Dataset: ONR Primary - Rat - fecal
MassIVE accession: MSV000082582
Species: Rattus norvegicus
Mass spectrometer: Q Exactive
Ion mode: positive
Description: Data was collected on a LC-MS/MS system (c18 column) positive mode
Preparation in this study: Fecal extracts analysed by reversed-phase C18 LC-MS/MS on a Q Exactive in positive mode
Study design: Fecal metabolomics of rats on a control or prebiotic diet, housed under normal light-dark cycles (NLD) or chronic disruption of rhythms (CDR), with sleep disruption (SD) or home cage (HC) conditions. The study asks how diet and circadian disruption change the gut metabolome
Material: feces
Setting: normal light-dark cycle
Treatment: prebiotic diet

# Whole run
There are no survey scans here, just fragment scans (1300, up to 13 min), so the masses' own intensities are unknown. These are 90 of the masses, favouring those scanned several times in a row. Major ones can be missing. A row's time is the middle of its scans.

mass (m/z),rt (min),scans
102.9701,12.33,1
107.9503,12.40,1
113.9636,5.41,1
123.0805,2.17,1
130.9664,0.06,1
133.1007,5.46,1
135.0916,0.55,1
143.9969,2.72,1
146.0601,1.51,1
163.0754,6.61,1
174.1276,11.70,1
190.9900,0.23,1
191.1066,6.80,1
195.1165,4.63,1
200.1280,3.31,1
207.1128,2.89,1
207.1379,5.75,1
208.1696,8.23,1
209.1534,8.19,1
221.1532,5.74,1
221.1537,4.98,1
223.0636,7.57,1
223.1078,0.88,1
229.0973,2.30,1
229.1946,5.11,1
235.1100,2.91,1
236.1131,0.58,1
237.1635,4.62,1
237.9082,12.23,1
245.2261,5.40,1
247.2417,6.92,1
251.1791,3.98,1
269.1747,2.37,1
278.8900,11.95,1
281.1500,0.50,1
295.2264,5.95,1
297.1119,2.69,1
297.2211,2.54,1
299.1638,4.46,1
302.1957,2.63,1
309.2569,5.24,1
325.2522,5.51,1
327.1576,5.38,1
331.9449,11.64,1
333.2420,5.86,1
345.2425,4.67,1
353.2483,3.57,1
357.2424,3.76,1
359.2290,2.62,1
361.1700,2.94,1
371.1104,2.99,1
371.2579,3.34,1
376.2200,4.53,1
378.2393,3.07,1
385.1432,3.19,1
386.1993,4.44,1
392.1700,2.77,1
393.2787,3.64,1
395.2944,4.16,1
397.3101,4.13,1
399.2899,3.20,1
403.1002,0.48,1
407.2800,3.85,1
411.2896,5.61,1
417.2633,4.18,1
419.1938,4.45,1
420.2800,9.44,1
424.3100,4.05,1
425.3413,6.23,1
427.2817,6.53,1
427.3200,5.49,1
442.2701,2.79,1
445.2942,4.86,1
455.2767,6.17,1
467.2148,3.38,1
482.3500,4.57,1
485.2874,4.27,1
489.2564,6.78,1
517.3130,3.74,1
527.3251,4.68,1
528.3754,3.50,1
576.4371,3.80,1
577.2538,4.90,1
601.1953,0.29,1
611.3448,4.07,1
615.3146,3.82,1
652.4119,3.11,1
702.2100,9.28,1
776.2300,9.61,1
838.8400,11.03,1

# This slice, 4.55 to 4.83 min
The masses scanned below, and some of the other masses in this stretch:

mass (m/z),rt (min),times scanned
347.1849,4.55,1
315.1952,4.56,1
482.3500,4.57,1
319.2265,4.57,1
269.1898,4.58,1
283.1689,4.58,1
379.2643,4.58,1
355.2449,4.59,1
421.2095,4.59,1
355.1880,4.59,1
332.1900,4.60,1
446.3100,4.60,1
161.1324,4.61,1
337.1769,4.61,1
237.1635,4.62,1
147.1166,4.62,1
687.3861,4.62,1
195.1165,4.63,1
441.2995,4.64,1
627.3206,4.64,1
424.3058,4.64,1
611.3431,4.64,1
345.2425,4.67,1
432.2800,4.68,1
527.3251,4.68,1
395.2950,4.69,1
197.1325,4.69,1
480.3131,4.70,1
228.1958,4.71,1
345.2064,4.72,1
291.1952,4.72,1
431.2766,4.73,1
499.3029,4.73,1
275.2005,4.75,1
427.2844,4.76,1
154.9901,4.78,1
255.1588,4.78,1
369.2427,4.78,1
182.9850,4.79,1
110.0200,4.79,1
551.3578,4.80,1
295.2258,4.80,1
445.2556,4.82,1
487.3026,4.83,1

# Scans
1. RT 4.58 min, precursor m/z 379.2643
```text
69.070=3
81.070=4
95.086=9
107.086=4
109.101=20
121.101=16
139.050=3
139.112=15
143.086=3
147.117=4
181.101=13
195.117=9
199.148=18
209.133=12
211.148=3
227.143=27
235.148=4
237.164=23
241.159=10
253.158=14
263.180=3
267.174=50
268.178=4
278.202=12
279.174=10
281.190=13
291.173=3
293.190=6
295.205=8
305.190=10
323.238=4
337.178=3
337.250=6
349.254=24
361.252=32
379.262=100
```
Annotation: Precursor loses CH2O to 349.254. Formula candidates: C26H35O2+, score 0.88. If C26H35O2+: fragments: 361.252 C26H33O+, 349.254 C25H33O+, 323.238 C23H31O+, 305.190 C22H25O+, 295.205 C21H27O+, 293.190 C21H25O+, 281.190 C20H25O+, 279.174 C20H23O+, 267.174 C19H23O+, 263.180 C20H23+, 253.158 C18H21O+, 241.159 C17H21O+, 237.164 C18H21+, 235.148 C18H19+, 227.143 C16H19O+, 211.148 C16H19+, 209.133 C16H17+, 199.148 C15H19+, 195.117 C15H15+, 181.101 C14H13+, 147.117 C11H15+, 143.086 C11H11+, 139.112 C9H15O+, 121.101 C9H13+, 109.101 C8H13+, 107.086 C8H11+, 95.086 C7H11+, 81.070 C6H9+, 69.070 C5H9+. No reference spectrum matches.

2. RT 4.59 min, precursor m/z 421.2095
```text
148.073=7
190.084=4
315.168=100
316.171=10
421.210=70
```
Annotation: C23H30N2NaO4+; most likely C23H30N2O4 as [M+Na]+. No structure assigned.
Annotated peaks: m/z 421.210 C23H30N2NaO4+ (precursor); m/z 315.168 C16H24N2NaO3+; m/z 190.084 C9H13NNaO2+; m/z 148.073 C7H11NNaO+

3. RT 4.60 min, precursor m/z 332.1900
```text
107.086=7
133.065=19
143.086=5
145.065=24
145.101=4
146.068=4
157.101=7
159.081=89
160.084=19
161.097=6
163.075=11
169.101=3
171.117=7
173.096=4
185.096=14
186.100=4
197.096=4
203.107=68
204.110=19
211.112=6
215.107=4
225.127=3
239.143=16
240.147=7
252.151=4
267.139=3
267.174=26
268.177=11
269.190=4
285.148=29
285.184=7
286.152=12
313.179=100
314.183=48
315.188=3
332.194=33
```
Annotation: Probably not a sample metabolite as such: calcium adduct ion, CaC18H30NO2+.

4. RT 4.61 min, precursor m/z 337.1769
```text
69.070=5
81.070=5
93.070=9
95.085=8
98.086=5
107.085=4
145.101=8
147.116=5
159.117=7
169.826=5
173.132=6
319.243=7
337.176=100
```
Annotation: Tentative composition C20H26NaO3+.
Annotated peaks: m/z 337.176 C20H26NaO3+ (precursor); m/z 173.132 C13H17+; m/z 159.117 C12H15+; m/z 147.116 C11H15+; m/z 145.101 C11H13+; m/z 107.085 C8H11+; m/z 95.085 C7H11+; m/z 93.070 C7H9+; m/z 81.070 C6H9+; m/z 69.070 C5H9+

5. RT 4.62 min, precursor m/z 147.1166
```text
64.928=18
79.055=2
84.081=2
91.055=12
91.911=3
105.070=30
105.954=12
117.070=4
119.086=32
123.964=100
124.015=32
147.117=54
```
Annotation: Tentative composition C11H15+.

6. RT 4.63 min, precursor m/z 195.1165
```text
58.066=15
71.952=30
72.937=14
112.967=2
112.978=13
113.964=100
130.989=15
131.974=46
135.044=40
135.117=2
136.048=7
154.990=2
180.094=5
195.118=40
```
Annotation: Tentative composition C15H15+. This ion alone may not settle the call. Much of the strong signal is not assigned to this ion.

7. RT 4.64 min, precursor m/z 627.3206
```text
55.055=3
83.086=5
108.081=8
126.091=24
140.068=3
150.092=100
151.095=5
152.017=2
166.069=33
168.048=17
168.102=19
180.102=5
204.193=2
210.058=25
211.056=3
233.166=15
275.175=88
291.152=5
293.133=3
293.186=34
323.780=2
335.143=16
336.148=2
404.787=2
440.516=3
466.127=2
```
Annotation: Tentative composition C33H47N4O6S+.
Annotated peaks: m/z 293.186 C16H25N2O3+; m/z 291.152 C16H23N2OS+; m/z 275.175 C16H23N2O2+; m/z 233.166 C14H21N2O+; m/z 210.058 C10H12NO2S+; m/z 180.102 C10H14NO2+; m/z 168.102 C9H14NO2+; m/z 168.048 C8H10NOS+; m/z 166.069 C9H12NS+; m/z 150.092 C9H12NO+; m/z 126.091 C7H12NO+; m/z 108.081 C7H10N+; m/z 83.086 C6H11+

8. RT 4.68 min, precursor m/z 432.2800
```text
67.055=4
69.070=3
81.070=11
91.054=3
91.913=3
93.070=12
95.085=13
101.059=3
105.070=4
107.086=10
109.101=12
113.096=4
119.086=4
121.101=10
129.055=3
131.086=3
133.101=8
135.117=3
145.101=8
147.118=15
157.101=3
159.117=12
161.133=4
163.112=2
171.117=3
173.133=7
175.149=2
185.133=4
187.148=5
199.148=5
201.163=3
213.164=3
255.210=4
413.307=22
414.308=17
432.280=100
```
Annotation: C24H40NaO5+; most likely C24H40O5 as [M+Na]+. No structure assigned. The selected precursor is its M+1 isotope peak.

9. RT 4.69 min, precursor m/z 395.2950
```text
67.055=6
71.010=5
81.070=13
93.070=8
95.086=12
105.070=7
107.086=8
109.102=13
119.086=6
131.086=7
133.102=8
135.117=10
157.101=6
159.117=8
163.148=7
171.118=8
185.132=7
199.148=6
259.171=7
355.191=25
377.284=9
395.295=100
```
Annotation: Ion formula C27H39O2+; adduct and structure open.
Annotated peaks: m/z 395.295 C27H39O2+ (precursor); m/z 377.284 C27H37O+ (loss of H2O); m/z 199.148 C15H19+; m/z 185.132 C14H17+; m/z 171.118 C13H15+; m/z 163.148 C12H19+; m/z 159.117 C12H15+; m/z 157.101 C12H13+; m/z 135.117 C10H15+; m/z 133.102 C10H13+; m/z 131.086 C10H11+; m/z 119.086 C9H11+; m/z 109.102 C8H13+; m/z 107.086 C8H11+; m/z 105.070 C8H9+; m/z 95.086 C7H11+; m/z 93.070 C7H9+; m/z 81.070 C6H9+; m/z 67.055 C5H7+

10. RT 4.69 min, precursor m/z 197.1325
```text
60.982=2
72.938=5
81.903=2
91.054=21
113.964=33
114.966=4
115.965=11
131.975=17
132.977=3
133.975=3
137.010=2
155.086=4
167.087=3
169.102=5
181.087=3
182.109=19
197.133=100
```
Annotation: Tentative composition C15H17+. A better scan would help confirm this.

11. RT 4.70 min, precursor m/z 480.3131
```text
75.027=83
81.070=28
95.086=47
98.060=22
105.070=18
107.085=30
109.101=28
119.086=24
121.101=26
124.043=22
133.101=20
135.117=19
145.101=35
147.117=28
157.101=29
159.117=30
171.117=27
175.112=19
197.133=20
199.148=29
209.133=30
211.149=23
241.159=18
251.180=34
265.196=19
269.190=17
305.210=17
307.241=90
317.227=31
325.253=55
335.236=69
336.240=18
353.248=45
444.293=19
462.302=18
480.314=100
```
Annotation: C27H46NO4S+; most likely C27H45NO4S as [M+H]+. No structure assigned.
Structure candidates for C27H45NO4S [M+H]+, most likely first: 11% CSCCNC(=O)C=CC(C)C1CCC2C3C(O)C(O)C4CC(O)CCC4(C)C3CCC12C (in silico); 4% CSCCNC(=O)CC=C(C)C1CCC2C3C(O)CC4CC(O)CCC4(C)C3CC(O)C12C (in silico); 85% none of these
Annotated peaks: m/z 480.314 C27H46NO4S+ (precursor); m/z 462.302 C27H44NO3S+ (loss of H2O); m/z 444.293 C27H42NO2S+ (loss of 2 H2O); m/z 353.248 C24H33O2+; m/z 335.236 C24H31O+; m/z 325.253 C23H33O+; m/z 317.227 C24H29+; m/z 305.210 C19H29O3+; m/z 269.190 C19H25O+; m/z 251.180 C19H23+; m/z 241.159 C17H21O+; m/z 211.149 C16H19+; m/z 209.133 C16H17+; m/z 199.148 C15H19+; m/z 197.133 C15H17+; m/z 175.112 C12H15O+; m/z 171.117 C13H15+; m/z 159.117 C12H15+; m/z 157.101 C12H13+; m/z 147.117 C11H15+; m/z 145.101 C11H13+; m/z 135.117 C10H15+; m/z 133.101 C10H13+; m/z 124.043 C3H10NO2S+; m/z 121.101 C9H13+; m/z 119.086 C9H11+; m/z 109.101 C8H13+; m/z 107.085 C8H11+; m/z 105.070 C8H9+; m/z 98.060 C5H8NO+; m/z 95.086 C7H11+; m/z 81.070 C6H9+; m/z 75.027 C3H7S+

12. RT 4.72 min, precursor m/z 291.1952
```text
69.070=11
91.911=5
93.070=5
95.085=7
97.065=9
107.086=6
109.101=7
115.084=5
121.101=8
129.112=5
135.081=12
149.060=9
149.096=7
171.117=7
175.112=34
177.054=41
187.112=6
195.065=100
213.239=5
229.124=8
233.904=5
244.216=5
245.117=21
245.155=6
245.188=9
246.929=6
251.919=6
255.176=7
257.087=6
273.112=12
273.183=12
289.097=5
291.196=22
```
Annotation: Ion formula C18H27O3+; adduct and structure open.

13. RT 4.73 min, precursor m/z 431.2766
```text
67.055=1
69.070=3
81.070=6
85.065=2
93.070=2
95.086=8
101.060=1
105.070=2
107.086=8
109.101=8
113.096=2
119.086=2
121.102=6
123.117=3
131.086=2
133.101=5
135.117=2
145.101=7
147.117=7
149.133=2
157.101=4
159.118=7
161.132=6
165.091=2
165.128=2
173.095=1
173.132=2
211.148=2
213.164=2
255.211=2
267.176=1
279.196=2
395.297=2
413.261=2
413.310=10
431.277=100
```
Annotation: C24H40NaO5+; most likely C24H40O5 as [M+Na]+. No structure assigned.
Structure candidates for C24H40O5 [M+Na]+, most likely first: 22% cholic acid, CC(CCC(=O)O)C1CCC2C3C(O)CC4CC(O)CCC4(C)C3CC(O)C12C; 5% CC(C(=O)OCCO)C1CCC2C3C(O)CC4CC(O)CCC4(C)C3CCC12C; 4% 3alpha,11beta,12beta-Trihydroxy-5beta-cholan-24-oic Acid, CC(CCC(=O)O)C1CCC2C3CCC4CC(O)CCC4(C)C3C(O)C(O)C12C; 4% 6a,12a-Dihydroxylithocholic acid, CC(CCC(=O)O)C1CCC2C3CC(O)C4CC(O)CCC4(C)C3CC(O)C12C; 3% 1,3,12-Trihydroxycholan-24-oic acid, CC(CCC(=O)O)C1CCC2C3CCC4CC(O)CC(O)C4(C)C3CC(O)C12C; 62% none of these
Annotated peaks: m/z 431.277 C24H40NaO5+ (precursor); m/z 279.196 C17H27O3+; m/z 255.211 C19H27+; m/z 213.164 C16H21+; m/z 211.148 C16H19+; m/z 173.132 C13H17+; m/z 173.095 C12H13O+; m/z 165.128 C11H17O+; m/z 165.091 C10H13O2+; m/z 161.132 C12H17+; m/z 159.118 C12H15+; m/z 157.101 C12H13+; m/z 149.133 C11H17+; m/z 147.117 C11H15+; m/z 145.101 C11H13+; m/z 135.117 C10H15+; m/z 133.101 C10H13+; m/z 131.086 C10H11+; m/z 123.117 C9H15+; m/z 121.102 C9H13+; m/z 119.086 C9H11+; m/z 113.096 C7H13O+; m/z 109.101 C8H13+; m/z 107.086 C8H11+; m/z 105.070 C8H9+; m/z 101.060 C5H9O2+; m/z 95.086 C7H11+; m/z 93.070 C7H9+; m/z 85.065 C5H9O+; m/z 81.070 C6H9+; m/z 69.070 C5H9+; m/z 67.055 C5H7+

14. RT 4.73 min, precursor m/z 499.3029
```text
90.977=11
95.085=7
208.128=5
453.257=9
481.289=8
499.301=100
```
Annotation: Tentative composition C28H44NaO6+.

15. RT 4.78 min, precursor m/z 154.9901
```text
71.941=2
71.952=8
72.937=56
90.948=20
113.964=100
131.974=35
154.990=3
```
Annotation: Reads as inorganic or metal-containing ion.

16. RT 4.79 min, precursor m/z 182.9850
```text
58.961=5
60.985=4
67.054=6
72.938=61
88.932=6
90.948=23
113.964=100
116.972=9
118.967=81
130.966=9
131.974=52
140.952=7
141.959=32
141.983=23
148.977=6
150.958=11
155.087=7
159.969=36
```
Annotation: Reads as inorganic or metal-containing ion.

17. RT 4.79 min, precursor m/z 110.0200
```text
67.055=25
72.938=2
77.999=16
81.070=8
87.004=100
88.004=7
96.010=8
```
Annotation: No formula scored well. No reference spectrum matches.

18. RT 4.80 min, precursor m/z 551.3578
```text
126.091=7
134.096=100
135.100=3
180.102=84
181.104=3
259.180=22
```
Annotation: Fragments with one fitting formula: 134.096 C9H12N+, 126.091 C7H12NO+. No formula scored well. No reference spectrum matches.

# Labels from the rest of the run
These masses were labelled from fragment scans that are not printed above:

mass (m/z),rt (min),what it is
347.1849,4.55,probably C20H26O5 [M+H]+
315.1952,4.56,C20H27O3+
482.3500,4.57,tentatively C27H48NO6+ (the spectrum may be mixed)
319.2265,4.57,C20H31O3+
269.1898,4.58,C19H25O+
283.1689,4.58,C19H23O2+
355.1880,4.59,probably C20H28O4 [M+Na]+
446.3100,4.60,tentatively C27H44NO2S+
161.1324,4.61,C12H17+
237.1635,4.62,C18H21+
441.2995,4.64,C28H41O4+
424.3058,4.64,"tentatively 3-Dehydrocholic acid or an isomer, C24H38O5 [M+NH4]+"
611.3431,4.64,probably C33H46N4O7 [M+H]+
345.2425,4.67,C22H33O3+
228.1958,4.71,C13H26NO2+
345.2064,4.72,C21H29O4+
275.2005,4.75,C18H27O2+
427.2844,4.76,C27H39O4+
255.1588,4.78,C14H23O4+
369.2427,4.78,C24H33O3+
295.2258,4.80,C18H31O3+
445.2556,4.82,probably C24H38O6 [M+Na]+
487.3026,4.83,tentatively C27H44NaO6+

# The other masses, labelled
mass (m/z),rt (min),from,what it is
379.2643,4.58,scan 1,not assigned
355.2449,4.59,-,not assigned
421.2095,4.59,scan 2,probably C23H30N2O4 [M+Na]+
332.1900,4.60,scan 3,probably a calcium adduct ion
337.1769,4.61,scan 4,tentatively C20H26NaO3+
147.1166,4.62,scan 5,tentatively C11H15+
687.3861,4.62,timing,probably [2M+Na]+ of the molecule that gives 355.1880 (C20H28O4)
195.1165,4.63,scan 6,tentatively C15H15+ (the spectrum may be mixed)
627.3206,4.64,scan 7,tentatively C33H47N4O6S+
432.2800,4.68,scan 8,perhaps an isotope peak of C24H40NaO5+
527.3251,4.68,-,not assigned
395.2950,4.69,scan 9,C27H39O2+
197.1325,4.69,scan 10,tentatively C15H17+
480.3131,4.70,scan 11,probably C27H45NO4S [M+H]+
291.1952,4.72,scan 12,probably C18H27O3+
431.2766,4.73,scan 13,probably C24H40O5 [M+Na]+
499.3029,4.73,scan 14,tentatively C28H44NaO6+
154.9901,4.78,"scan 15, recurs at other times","probably an inorganic or metal-containing ion (perhaps background, or a peak's tail)"
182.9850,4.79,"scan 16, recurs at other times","probably an inorganic or metal-containing ion (perhaps background, or a peak's tail)"
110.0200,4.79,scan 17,not assigned
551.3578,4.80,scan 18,not assigned

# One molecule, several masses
- At 4.59 min, 2 masses probably come from one molecule, C20H28O4: 355.1880 [M+Na]+ and 687.3861 [2M+Na]+.